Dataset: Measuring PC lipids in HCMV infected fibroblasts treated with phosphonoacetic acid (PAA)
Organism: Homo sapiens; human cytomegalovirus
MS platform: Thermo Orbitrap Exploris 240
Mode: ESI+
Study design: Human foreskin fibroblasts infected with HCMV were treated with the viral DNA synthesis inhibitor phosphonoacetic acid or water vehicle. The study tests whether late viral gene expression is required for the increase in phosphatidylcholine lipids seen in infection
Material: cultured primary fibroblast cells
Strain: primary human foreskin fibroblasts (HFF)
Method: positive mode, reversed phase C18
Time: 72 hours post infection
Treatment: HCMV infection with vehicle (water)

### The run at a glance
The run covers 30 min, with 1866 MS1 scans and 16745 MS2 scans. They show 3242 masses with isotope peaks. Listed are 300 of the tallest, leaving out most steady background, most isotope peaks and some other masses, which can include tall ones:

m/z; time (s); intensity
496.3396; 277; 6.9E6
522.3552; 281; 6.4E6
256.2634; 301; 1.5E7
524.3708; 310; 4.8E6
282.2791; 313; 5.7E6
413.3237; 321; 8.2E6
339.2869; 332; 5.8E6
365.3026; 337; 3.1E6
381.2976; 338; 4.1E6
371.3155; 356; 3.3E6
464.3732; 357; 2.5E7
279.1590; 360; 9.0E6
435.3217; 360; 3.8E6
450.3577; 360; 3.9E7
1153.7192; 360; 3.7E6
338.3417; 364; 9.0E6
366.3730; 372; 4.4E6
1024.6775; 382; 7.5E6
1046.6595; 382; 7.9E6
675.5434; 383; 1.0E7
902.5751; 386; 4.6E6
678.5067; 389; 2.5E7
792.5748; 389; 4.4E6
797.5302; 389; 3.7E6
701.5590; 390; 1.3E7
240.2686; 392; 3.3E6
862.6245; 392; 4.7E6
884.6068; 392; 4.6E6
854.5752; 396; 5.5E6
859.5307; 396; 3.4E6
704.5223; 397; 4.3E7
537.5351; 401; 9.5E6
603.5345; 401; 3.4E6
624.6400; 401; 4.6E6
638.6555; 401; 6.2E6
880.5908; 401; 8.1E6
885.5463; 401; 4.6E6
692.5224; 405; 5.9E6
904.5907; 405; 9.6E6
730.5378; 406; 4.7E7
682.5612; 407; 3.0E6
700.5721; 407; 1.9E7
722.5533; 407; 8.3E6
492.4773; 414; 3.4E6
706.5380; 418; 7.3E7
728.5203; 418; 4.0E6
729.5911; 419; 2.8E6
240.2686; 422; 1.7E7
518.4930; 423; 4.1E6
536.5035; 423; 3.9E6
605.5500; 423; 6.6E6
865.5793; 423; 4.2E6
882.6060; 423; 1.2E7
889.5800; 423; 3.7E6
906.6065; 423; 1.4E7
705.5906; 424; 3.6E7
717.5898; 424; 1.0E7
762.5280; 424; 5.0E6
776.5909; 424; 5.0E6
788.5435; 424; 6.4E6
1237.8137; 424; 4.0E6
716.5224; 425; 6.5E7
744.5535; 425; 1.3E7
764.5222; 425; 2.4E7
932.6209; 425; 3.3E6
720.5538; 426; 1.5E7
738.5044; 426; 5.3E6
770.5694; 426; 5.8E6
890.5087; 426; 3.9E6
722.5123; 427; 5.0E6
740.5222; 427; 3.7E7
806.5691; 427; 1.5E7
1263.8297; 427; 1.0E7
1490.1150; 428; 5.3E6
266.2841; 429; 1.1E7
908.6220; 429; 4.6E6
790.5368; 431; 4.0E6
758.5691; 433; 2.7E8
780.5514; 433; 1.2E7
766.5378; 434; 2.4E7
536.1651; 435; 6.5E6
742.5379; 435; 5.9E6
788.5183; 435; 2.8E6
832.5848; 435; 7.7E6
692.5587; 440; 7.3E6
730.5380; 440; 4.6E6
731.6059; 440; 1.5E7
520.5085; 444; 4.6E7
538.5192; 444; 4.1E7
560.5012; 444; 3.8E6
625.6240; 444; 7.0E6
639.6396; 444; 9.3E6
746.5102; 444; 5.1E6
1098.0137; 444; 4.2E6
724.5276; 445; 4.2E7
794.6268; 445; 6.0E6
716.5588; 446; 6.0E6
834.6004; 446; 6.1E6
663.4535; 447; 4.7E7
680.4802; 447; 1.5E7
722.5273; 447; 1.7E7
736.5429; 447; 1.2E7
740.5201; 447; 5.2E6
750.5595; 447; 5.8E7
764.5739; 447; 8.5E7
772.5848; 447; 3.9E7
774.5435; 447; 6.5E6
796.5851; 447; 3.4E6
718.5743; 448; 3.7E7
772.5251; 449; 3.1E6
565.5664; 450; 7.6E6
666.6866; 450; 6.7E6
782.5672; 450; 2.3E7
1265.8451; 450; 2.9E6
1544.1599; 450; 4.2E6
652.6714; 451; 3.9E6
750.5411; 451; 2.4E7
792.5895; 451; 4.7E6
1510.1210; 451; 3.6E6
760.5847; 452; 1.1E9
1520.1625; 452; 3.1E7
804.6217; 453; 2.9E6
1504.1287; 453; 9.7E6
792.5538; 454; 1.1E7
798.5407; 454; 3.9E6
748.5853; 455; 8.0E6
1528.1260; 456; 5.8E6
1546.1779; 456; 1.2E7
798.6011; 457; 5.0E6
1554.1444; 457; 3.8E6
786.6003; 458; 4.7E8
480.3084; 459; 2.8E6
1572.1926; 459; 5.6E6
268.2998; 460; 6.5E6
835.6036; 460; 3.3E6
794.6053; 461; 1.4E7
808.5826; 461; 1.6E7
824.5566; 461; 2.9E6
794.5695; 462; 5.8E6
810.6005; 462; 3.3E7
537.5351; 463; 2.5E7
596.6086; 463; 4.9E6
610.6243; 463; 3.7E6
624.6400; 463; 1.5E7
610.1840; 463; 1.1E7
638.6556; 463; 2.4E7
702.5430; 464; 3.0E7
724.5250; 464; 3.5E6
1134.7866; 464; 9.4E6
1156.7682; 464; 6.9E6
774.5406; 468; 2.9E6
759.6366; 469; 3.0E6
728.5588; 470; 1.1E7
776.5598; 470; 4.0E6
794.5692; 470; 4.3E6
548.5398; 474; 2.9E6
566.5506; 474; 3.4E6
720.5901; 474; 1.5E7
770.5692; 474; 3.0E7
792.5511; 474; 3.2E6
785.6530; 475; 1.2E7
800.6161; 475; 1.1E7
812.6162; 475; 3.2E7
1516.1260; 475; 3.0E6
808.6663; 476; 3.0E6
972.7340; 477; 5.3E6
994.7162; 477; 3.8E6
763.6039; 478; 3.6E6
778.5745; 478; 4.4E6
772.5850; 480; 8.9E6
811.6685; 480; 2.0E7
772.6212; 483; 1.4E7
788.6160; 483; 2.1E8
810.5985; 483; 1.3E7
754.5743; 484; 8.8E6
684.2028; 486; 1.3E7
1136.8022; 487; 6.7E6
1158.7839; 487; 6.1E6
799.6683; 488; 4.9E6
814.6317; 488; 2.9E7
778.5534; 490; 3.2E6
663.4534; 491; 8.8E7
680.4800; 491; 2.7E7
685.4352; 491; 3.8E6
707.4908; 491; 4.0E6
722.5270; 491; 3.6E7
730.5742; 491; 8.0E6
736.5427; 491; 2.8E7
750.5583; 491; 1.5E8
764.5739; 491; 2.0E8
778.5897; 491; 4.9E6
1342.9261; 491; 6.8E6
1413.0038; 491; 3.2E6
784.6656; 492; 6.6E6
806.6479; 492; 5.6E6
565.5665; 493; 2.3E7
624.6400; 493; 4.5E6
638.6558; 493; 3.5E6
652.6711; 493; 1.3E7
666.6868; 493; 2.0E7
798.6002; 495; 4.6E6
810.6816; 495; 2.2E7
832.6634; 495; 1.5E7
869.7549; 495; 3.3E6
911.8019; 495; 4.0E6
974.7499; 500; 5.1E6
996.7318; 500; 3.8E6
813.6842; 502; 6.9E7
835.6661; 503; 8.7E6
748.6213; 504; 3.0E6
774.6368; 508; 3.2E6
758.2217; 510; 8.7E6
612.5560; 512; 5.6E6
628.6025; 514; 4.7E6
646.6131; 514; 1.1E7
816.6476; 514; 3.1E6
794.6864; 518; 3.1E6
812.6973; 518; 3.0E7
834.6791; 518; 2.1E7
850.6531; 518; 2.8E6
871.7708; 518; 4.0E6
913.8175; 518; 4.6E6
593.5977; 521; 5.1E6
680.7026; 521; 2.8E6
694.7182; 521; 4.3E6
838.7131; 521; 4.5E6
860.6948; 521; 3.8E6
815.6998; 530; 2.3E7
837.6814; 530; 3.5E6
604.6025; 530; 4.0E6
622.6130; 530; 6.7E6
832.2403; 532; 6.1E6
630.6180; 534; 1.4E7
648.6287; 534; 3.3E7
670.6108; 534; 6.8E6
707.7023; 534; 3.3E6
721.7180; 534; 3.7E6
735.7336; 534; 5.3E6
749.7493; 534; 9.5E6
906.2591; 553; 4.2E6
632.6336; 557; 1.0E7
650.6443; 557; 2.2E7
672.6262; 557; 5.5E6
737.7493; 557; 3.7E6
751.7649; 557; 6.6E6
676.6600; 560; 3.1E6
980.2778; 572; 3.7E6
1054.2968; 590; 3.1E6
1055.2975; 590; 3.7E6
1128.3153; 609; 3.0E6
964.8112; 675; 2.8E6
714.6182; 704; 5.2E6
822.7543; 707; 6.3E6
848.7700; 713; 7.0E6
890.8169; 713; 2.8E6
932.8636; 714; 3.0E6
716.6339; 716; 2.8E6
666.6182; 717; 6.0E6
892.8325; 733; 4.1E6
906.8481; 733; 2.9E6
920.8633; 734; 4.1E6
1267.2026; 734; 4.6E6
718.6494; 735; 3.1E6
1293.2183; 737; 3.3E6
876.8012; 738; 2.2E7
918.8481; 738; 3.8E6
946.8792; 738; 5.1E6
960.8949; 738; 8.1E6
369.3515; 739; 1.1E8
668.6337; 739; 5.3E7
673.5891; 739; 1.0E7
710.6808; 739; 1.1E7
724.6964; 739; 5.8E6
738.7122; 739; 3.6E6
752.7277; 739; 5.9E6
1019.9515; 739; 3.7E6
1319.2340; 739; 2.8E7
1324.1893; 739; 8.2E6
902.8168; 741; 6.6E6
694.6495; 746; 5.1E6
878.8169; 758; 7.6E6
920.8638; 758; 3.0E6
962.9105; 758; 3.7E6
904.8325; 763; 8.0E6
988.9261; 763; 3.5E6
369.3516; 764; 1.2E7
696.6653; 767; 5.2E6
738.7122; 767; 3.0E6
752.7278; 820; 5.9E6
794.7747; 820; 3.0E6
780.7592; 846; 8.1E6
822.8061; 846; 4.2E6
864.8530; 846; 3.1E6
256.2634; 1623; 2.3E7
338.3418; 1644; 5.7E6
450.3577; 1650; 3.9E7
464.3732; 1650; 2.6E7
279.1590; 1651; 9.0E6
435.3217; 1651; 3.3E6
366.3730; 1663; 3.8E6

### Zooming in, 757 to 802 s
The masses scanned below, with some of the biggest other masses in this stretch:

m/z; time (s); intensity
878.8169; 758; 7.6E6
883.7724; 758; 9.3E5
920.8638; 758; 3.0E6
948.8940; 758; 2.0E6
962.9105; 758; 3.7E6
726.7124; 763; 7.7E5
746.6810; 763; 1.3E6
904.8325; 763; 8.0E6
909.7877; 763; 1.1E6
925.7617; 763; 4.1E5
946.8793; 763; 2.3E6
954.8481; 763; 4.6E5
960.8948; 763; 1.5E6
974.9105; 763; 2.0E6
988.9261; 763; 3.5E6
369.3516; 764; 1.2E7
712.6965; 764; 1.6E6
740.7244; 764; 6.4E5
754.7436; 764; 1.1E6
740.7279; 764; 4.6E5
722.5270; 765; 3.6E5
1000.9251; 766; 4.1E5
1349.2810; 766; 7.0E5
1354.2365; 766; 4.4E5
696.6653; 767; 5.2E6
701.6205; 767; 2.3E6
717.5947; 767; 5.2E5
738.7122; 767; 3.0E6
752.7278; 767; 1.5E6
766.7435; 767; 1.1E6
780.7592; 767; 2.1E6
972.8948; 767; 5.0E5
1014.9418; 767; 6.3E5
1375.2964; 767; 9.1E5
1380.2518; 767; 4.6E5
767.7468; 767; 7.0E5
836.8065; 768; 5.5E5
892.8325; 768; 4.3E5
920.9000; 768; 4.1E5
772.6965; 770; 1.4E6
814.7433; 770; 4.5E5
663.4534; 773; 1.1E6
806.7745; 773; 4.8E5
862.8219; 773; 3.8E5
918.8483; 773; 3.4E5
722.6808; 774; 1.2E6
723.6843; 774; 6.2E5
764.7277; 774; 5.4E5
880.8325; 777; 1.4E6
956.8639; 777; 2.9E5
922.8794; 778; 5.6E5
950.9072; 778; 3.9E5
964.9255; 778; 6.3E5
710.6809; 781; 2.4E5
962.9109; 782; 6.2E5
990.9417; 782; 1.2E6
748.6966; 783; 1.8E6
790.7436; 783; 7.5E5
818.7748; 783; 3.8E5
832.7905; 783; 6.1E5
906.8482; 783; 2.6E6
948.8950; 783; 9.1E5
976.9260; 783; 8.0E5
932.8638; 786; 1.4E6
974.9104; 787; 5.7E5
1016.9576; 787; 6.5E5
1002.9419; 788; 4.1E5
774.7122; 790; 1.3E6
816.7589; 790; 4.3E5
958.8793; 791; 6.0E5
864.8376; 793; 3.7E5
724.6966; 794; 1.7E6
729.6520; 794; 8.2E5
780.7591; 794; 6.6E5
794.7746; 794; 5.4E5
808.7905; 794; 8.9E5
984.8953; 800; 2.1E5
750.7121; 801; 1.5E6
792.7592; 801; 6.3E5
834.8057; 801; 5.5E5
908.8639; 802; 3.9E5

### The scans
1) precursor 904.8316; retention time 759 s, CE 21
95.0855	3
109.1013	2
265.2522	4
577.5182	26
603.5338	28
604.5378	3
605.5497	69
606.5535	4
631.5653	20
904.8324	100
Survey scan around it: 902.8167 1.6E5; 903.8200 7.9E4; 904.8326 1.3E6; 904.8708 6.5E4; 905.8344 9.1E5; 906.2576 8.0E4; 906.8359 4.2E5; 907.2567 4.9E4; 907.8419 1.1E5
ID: Lipid: TG 54:2 (C57H106O6, [M+NH4]+). Sum composition; the individual chains are not resolved.
Annotated peaks:
  95.0855: C7H11+
  265.2522: C18H33O+
  577.5182: C37H69O4+
  603.5338: C39H71O4+
  605.5497: C39H73O4+
  631.5653: C41H75O4+
  904.8324: C57H110NO6+ (precursor)

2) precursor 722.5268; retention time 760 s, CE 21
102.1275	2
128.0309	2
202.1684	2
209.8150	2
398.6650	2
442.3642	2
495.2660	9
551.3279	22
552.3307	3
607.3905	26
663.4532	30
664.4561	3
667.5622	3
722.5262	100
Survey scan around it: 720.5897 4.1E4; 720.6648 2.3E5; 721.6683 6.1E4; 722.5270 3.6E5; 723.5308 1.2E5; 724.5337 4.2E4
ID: Losses from the precursor: C3H9N to 663.4532.

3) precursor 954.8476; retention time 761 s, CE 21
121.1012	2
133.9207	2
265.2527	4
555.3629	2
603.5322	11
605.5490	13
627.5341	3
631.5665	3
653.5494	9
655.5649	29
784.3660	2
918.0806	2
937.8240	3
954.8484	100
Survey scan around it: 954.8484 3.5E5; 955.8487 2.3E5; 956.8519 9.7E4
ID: triacylglycerol; TG 58:5; C61H108O6; [M+NH4]+. Only the total of carbons and double bonds is known.
Annotated peaks:
  121.1012: C9H13+
  265.2527: C18H33O+
  605.5490: C39H73O4+
  627.5341: C41H71O4+
  631.5665: C41H75O4+
  653.5494: C43H73O4+
  655.5649: C43H75O4+
  937.8240: C61H109O6+ (loss of NH3)
  954.8484: C61H112NO6+ (precursor)

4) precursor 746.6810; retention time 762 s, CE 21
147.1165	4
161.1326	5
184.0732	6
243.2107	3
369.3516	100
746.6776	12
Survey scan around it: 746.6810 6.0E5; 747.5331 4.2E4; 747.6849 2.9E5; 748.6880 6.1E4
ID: Level 3: CE 24:4 | C51H84O2 | [M+NH4]+. Double-bond position and branching are not determined.
Annotated peaks:
  147.1165: C11H15+
  161.1326: C12H17+
  369.3516: C27H45+
  746.6776: C51H88NO2+ (precursor)

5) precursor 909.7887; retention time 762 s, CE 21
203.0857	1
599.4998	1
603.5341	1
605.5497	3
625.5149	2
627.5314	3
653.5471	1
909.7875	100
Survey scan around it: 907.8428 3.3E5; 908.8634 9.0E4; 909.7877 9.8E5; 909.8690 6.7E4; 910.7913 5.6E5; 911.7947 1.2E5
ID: Elutes with scan 1, and together they fit one molecule, C57H106O6, as [M+NH4]+ there and [M+Na]+ here. The ion is then C57H106NaO6+.
Annotated peaks:
  203.0857: C16H11+
  599.4998: C37H68NaO4+
  603.5341: C39H71O4+
  605.5497: C39H73O4+
  625.5149: C39H70NaO4+
  627.5314: C39H72NaO4+
  653.5471: C41H74NaO4+
  909.7875: C57H106NaO6+ (precursor)

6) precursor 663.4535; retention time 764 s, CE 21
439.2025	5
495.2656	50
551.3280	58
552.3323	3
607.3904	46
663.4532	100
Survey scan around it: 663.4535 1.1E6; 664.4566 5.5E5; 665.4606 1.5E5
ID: [M+H]+ of C42H63O4P, probably Tris(2,4-di-tert-butylphenyl)phosphate, CC(C)(C)c1ccc(OP(=O)(Oc2ccc(C(C)(C)C)cc2C(C)(C)C)Oc2ccc(C(C)(C)C)cc2C(C)(C)C)c(C(C)(C)C)c1. (p = 0.81). Likely class: Organic phosphoric acids and derivatives.
Chance of each structure for C42H63O4P [M+H]+:
  Tris(2,4-di-tert-butylphenyl)phosphate, CC(C)(C)c1ccc(OP(=O)(Oc2ccc(C(C)(C)C)cc2C(C)(C)C)Oc2ccc(C(C)(C)C)cc2C(C)(C)C)c(C(C)(C)C)c1 0.81
  something else 0.19
Annotated peaks:
  439.2025: C26H32O4P+
  495.2656: C30H40O4P+
  551.3280: C34H48O4P+
  607.3904: C38H56O4P+ (loss of C4H8)
  663.4532: C42H64O4P+ (precursor)

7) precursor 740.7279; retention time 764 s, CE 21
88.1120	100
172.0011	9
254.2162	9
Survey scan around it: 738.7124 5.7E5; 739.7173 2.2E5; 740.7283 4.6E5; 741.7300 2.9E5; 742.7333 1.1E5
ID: Best ion formula, uncertain: C50H94NO2+. (p = 0.71)

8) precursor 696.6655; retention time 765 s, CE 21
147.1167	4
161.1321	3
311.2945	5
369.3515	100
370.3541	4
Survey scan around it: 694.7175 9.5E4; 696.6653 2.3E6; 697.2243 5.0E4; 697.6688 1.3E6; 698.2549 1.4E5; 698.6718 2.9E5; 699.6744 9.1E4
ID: CE 20:1, C47H82O2, [M+NH4]+; cholesteryl ester by its class-specific fragments.
Annotated peaks:
  147.1167: C11H15+
  311.2945: C20H39O2+
  369.3515: C27H45+

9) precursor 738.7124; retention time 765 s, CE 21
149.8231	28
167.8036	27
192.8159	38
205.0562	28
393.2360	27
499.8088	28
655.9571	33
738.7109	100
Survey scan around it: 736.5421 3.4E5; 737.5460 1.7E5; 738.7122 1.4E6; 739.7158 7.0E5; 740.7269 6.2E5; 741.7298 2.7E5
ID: Best ion formula, uncertain: C50H92NO2+. A better scan would help confirm this.

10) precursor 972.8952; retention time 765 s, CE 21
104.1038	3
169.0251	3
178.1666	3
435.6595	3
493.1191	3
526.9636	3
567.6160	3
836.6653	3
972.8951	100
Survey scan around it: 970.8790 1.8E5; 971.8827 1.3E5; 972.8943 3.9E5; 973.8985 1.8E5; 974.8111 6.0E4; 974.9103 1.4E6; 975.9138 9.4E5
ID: Best ion formula, uncertain: C62H118NO6+. A better scan would help confirm this.

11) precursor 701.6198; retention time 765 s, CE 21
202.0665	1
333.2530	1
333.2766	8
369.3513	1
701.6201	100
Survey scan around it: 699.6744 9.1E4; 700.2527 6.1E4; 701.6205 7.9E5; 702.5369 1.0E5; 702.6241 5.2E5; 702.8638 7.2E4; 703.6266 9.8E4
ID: Comes out with scan 8, and the two masses fit one molecule, C47H82O2, as [M+NH4]+ there and [M+Na]+ here. A weak lead: CE 20:1, C47H82O2, [M+Na]+. This ion alone may not settle the call. (p = 0.90).
Annotated peaks:
  333.2766: C20H38NaO2+
  369.3513: C27H45+
  701.6201: C47H82NaO2+ (precursor)

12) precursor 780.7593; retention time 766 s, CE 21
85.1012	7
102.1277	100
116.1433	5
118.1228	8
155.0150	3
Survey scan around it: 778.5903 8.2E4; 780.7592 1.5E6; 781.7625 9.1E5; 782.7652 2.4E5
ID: Best ion formula, uncertain: C53H98NO2+. (p = 0.64).
Annotated peaks:
  85.1012: C6H13+

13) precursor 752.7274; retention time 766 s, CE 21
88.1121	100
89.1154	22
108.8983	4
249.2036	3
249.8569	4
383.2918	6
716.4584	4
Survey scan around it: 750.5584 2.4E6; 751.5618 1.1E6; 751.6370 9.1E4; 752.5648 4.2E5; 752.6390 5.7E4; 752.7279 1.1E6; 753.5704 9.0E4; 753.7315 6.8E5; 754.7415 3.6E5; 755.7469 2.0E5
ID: Ion formula C51H94NO2+; adduct and structure open. (p = 0.95) Likely class: Steroids and steroid derivatives. A better scan would help confirm this.

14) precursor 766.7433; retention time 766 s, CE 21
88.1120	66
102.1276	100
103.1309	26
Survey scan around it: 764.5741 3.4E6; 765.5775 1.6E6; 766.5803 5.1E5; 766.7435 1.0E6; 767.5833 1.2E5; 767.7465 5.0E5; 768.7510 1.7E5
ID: Best ion formula, uncertain: C52H96NO2+. (p = 0.67)

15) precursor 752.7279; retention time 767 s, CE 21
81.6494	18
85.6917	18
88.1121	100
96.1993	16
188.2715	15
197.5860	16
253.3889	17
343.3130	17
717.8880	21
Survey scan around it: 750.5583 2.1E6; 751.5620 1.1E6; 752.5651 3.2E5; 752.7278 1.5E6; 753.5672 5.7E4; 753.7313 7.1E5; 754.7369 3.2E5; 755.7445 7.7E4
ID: Best ion formula, uncertain: C51H94NO2+. Much of the strong signal is not assigned to this ion.

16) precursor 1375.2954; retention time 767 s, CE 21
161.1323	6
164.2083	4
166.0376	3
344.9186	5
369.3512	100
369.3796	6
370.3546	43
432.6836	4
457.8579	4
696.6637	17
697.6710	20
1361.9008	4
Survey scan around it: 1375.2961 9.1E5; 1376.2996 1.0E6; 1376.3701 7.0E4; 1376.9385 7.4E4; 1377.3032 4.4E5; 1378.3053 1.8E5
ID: Elutes with scan 8, and together they fit one molecule, C47H82O2, as [M+NH4]+ there and [2M+NH4]+ here. A weak lead: CE 20:1, C47H82O2, [2M+NH4]+. This ion alone may not settle the call. (p = 0.86).
Annotated peaks:
  161.1323: C12H17+
  369.3512: C27H45+

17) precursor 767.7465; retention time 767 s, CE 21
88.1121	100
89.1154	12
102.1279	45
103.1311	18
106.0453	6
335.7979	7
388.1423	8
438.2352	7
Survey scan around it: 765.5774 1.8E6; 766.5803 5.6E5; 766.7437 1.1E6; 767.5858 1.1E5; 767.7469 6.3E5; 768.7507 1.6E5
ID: No annotation.

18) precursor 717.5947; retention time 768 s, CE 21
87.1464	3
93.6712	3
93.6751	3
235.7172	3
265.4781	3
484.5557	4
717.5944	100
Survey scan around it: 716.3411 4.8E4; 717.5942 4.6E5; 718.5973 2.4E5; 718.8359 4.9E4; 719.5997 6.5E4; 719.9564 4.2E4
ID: Comes out with scan 8, and the two masses fit one molecule, C47H82O2, as [M+NH4]+ there and [M+K]+ here. So this ion is probably C47H82KO2+.

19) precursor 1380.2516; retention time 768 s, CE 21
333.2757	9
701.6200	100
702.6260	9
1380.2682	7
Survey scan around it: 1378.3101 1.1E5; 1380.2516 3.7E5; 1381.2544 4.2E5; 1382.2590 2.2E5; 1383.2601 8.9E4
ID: Elutes with scan 8, and the two masses fit one molecule, C47H82O2, as [M+NH4]+ there and [2M+Na]+ here. So this ion is probably C94H164NaO4+.

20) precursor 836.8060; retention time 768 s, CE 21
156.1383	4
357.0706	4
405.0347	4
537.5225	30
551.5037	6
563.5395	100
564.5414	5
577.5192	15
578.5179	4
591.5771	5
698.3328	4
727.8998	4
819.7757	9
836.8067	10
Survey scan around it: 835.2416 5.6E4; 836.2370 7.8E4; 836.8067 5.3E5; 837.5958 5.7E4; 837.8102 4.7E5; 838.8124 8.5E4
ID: Best ion formula, uncertain: C53H106NO5+.
Annotated peaks:
  537.5225: C35H69O3+
  551.5037: C35H67O4+
  563.5395: C37H71O3+
  836.8067: C53H106NO5+ (precursor)

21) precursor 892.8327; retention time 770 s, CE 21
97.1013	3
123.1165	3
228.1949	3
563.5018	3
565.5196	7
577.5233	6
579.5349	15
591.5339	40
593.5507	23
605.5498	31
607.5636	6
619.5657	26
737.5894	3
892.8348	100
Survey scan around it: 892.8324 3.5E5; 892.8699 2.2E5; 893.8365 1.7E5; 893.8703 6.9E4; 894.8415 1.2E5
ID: Lipid: TG 53:1 (C56H106O6, [M+NH4]+). Only the total of carbons and double bonds is known.
Annotated peaks:
  97.1013: C7H13+
  123.1165: C9H15+
  228.1949: C13H26NO2+
  563.5018: C36H67O4+
  565.5196: C36H69O4+
  579.5349: C37H71O4+
  591.5339: C38H71O4+
  593.5507: C38H73O4+
  605.5498: C39H73O4+
  619.5657: C40H75O4+
  892.8348: C56H110NO6+ (precursor)

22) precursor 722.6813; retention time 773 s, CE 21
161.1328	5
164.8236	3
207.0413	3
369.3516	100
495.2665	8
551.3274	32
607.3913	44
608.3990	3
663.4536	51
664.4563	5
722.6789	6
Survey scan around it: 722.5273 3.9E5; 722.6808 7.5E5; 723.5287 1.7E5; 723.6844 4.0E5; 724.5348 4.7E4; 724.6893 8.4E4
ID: [M+NH4]+ of CE 22:2, C49H84O2 (rule-based lipid annotation). Double-bond position and branching are not determined.
Annotated peaks:
  161.1328: C12H17+
  369.3516: C27H45+
  722.6789: C49H88NO2+ (precursor)

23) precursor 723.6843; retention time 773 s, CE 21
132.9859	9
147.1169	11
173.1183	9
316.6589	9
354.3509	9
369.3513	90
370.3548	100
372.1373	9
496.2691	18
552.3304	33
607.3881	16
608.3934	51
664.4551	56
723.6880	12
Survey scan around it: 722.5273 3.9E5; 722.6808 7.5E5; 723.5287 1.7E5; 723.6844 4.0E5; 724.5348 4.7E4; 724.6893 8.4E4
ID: Ion formula C49H88NO2+; adduct and structure open. The selected precursor is its M+1 isotope peak.

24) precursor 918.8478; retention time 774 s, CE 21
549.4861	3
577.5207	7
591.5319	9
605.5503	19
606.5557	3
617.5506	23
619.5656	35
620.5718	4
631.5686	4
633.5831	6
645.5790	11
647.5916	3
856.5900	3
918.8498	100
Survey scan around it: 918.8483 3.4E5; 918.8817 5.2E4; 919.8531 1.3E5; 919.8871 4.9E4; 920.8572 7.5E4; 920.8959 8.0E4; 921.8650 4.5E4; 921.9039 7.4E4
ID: triacylglycerol; TG 55:2; C58H108O6; [M+NH4]+.
Annotated peaks:
  549.4861: C35H65O4+
  605.5503: C39H73O4+
  617.5506: C40H73O4+
  619.5656: C40H75O4+
  633.5831: C41H77O4+
  918.8498: C58H112NO6+ (precursor)

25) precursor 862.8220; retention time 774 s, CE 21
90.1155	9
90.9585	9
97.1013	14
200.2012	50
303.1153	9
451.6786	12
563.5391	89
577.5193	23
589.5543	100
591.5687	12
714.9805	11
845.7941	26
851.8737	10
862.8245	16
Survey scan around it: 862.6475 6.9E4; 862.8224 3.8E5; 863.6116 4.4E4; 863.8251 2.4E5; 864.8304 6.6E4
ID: Ion formula C55H108NO5+; adduct and structure open. (p = 1.00). Likely class: Glycerolipids.
Annotated peaks:
  97.1013: C7H13+
  200.2012: C12H26NO+
  563.5391: C37H71O3+
  577.5193: C37H69O4+
  589.5543: C39H73O3+
  845.7941: C55H105O5+ (loss of NH3)
  862.8245: C55H108NO5+ (precursor)

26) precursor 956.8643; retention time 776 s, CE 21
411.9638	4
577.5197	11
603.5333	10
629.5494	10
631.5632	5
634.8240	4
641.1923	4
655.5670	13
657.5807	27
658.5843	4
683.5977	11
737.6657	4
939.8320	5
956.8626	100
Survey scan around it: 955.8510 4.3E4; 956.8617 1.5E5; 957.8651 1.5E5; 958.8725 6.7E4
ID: [M+NH4]+ of TG 58:4, C61H110O6 (rule-based lipid annotation). Only the total of carbons and double bonds is known.
Annotated peaks:
  577.5197: C37H69O4+
  603.5333: C39H71O4+
  629.5494: C41H73O4+
  655.5670: C43H75O4+
  657.5807: C43H77O4+
  683.5977: C45H79O4+
  737.6657: C46H89O6+
  956.8626: C61H114NO6+ (precursor)

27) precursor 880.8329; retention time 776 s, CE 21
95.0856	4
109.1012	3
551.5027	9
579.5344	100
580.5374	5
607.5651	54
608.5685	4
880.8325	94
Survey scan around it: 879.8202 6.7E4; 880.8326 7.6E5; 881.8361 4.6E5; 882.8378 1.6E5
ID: triacylglycerol; TG 52:0; C55H106O6; [M+NH4]+.
Annotated peaks:
  551.5027: C35H67O4+
  579.5344: C37H71O4+
  607.5651: C39H75O4+
  880.8325: C55H110NO6+ (precursor)

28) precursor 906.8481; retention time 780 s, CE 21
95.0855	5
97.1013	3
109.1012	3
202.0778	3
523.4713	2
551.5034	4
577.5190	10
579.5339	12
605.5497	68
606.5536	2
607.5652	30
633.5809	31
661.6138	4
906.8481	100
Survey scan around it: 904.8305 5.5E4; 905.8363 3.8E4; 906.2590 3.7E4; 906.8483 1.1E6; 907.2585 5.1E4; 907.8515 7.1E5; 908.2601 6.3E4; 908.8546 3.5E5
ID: [M+NH4]+ of TG 54:1, C57H108O6 (rule-based lipid annotation).
Annotated peaks:
  95.0855: C7H11+
  551.5034: C35H67O4+
  577.5190: C37H69O4+
  579.5339: C37H71O4+
  605.5497: C39H73O4+
  607.5652: C39H75O4+
  633.5809: C41H77O4+
  661.6138: C43H81O4+
  906.8481: C57H112NO6+ (precursor)

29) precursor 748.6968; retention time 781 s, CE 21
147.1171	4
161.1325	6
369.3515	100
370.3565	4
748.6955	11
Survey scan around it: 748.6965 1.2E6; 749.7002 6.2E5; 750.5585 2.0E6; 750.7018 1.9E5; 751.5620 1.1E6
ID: CE 24:3, C51H86O2, [M+NH4]+; cholesteryl ester by its class-specific fragments.
Annotated peaks:
  147.1171: C11H15+
  161.1325: C12H17+
  369.3515: C27H45+
  748.6955: C51H90NO2+ (precursor)

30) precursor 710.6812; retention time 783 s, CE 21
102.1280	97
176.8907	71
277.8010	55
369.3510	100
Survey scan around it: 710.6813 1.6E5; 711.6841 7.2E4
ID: Best ion formula, uncertain: C48H88NO2+. (p = 0.81). Likely class: Steroids and steroid derivatives.
Annotated peaks:
  369.3510: C27H45+

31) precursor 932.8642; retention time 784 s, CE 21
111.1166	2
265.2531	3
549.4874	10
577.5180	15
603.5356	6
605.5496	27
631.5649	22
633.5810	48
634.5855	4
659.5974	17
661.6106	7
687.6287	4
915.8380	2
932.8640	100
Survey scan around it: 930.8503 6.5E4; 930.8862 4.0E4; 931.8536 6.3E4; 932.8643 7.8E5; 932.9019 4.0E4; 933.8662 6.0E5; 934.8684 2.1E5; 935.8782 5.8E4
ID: Lipid: TG 56:2 (C59H110O6, [M+NH4]+). Only the total of carbons and double bonds is known.
Annotated peaks:
  111.1166: C8H15+
  265.2531: C18H33O+
  549.4874: C35H65O4+
  577.5180: C37H69O4+
  603.5356: C39H71O4+
  605.5496: C39H73O4+
  631.5649: C41H75O4+
  633.5810: C41H77O4+
  659.5974: C43H79O4+
  687.6287: C45H83O4+
  915.8380: C59H111O6+ (loss of NH3)
  932.8640: C59H114NO6+ (precursor)

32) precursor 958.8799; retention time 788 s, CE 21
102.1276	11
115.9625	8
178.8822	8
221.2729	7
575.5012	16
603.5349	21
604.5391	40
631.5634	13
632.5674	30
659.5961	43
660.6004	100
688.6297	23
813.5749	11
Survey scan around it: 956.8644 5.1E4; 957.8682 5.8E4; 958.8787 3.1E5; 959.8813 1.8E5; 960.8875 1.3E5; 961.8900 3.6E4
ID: Ion formula C61H116NO6+; adduct and structure open.

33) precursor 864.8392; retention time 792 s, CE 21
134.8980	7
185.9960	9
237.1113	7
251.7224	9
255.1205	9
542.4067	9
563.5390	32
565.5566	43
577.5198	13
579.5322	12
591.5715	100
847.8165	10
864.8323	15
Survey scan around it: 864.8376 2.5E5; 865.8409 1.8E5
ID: Best ion formula, uncertain: C55H110NO5+.
Annotated peaks:
  563.5390: C37H71O3+
  565.5566: C37H73O3+
  591.5715: C39H75O3+
  864.8323: C55H110NO5+ (precursor)

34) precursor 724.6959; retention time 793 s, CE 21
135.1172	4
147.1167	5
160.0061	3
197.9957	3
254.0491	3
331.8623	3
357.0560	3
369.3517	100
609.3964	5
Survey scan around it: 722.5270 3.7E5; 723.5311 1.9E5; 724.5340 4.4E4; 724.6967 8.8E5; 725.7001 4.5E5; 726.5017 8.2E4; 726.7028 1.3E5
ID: Lipid: CE 22:1 (C49H86O2, [M+NH4]+).
Annotated peaks:
  147.1167: C11H15+
  369.3517: C27H45+

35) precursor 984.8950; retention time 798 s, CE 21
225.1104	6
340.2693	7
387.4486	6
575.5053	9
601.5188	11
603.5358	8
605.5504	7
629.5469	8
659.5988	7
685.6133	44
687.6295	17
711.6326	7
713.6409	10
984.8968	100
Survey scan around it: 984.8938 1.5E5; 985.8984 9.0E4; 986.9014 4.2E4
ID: [M+NH4]+ of TG 60:4, C63H114O6 (rule-based lipid annotation).
Annotated peaks:
  601.5188: C39H69O4+
  603.5358: C39H71O4+
  605.5504: C39H73O4+
  659.5988: C43H79O4+
  685.6133: C45H81O4+
  687.6295: C45H83O4+
  984.8968: C63H118NO6+ (precursor)

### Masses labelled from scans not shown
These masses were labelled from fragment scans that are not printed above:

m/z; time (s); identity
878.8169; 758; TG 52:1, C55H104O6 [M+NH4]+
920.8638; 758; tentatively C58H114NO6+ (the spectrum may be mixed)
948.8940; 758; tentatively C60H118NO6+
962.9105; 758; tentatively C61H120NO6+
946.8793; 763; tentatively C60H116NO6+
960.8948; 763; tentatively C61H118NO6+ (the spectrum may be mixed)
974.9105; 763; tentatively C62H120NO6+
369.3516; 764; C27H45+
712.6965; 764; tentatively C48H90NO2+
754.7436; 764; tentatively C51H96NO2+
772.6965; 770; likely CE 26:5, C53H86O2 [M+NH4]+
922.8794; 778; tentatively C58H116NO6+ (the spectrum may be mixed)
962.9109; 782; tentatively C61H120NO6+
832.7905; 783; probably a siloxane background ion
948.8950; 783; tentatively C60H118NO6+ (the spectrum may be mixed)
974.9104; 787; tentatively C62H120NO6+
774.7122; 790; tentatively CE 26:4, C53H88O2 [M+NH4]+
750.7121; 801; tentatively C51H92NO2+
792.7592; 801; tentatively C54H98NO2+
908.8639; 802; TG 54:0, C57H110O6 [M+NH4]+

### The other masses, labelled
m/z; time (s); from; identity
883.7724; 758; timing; probably [M+Na]+ of the molecule that gives 878.8169 (TG 52:1)
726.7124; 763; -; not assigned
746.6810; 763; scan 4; CE 24:4, C51H84O2 [M+NH4]+
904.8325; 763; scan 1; TG 54:2, C57H106O6 [M+NH4]+
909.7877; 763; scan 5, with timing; probably [M+Na]+ of the molecule that gives 904.8325 (TG 54:2)
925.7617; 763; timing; probably [M+K]+ of the molecule that gives 904.8325 (TG 54:2)
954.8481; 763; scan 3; TG 58:5, C61H108O6 [M+NH4]+
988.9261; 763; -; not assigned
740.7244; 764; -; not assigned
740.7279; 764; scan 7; tentatively C50H94NO2+
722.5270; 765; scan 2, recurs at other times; not assigned (perhaps background, or a peak's tail)
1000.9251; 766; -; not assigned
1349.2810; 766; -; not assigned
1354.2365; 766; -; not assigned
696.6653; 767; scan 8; CE 20:1, C47H82O2 [M+NH4]+
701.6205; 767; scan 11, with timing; probably [M+Na]+ of the molecule that gives 696.6653 (CE 20:1)
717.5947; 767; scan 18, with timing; probably [M+K]+ of the molecule that gives 696.6653 (CE 20:1)
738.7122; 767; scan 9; tentatively C50H92NO2+
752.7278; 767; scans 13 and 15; probably C51H94NO2+
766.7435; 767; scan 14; tentatively C52H96NO2+
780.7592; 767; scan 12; tentatively C53H98NO2+
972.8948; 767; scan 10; tentatively C62H118NO6+
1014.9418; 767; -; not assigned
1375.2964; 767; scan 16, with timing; probably [2M+NH4]+ of the molecule that gives 696.6653 (CE 20:1)
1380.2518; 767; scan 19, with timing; probably [2M+Na]+ of the molecule that gives 696.6653 (CE 20:1)
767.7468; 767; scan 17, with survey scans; probably an isotope peak of 766.7435
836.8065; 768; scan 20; tentatively C53H106NO5+
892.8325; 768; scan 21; TG 53:1, C56H106O6 [M+NH4]+
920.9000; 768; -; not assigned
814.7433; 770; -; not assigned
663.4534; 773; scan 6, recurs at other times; likely Tris(2,4-di-tert-butylphenyl)phosphate, C42H63O4P [M+H]+, usually a lab contaminant (perhaps background, or a peak's tail)
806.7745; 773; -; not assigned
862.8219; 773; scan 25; C55H108NO5+
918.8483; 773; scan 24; TG 55:2, C58H108O6 [M+NH4]+
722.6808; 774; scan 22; CE 22:2, C49H84O2 [M+NH4]+
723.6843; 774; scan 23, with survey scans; probably an isotope peak of 722.6808
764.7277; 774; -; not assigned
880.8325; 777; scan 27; TG 52:0, C55H106O6 [M+NH4]+
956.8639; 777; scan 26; TG 58:4, C61H110O6 [M+NH4]+
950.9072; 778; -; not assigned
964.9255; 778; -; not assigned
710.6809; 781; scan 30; tentatively C48H88NO2+
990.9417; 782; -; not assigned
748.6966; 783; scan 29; CE 24:3, C51H86O2 [M+NH4]+
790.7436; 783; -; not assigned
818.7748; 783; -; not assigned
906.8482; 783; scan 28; TG 54:1, C57H108O6 [M+NH4]+
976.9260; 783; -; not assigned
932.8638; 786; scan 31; TG 56:2, C59H110O6 [M+NH4]+
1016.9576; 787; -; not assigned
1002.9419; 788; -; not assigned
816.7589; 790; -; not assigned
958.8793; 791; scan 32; probably C61H116NO6+
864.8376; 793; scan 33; tentatively C55H110NO5+
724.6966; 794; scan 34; CE 22:1, C49H86O2 [M+NH4]+
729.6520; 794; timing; probably [M+Na]+ of the molecule that gives 724.6966 (CE 22:1)
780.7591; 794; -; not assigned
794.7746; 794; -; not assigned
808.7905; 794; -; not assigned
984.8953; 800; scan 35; TG 60:4, C63H114O6 [M+NH4]+
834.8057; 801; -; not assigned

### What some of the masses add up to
- At 758 s, 2 masses probably come from one molecule, TG 52:1 (C55H104O6): 878.8169 [M+NH4]+ and 883.7724 [M+Na]+.
- At 763 s, 3 masses probably come from one molecule, TG 54:2 (C57H106O6): 904.8325 [M+NH4]+, 909.7877 [M+Na]+ and 925.7617 [M+K]+.
- At 767 s, 5 masses probably come from one molecule, CE 20:1 (C47H82O2): 696.6653 [M+NH4]+, 701.6205 [M+Na]+, 717.5947 [M+K]+, 1380.2518 [2M+Na]+ and 1375.2964 [2M+NH4]+.
- At 794 s, 2 masses probably come from one molecule, CE 22:1 (C49H86O2): 724.6966 [M+NH4]+ and 729.6520 [M+Na]+.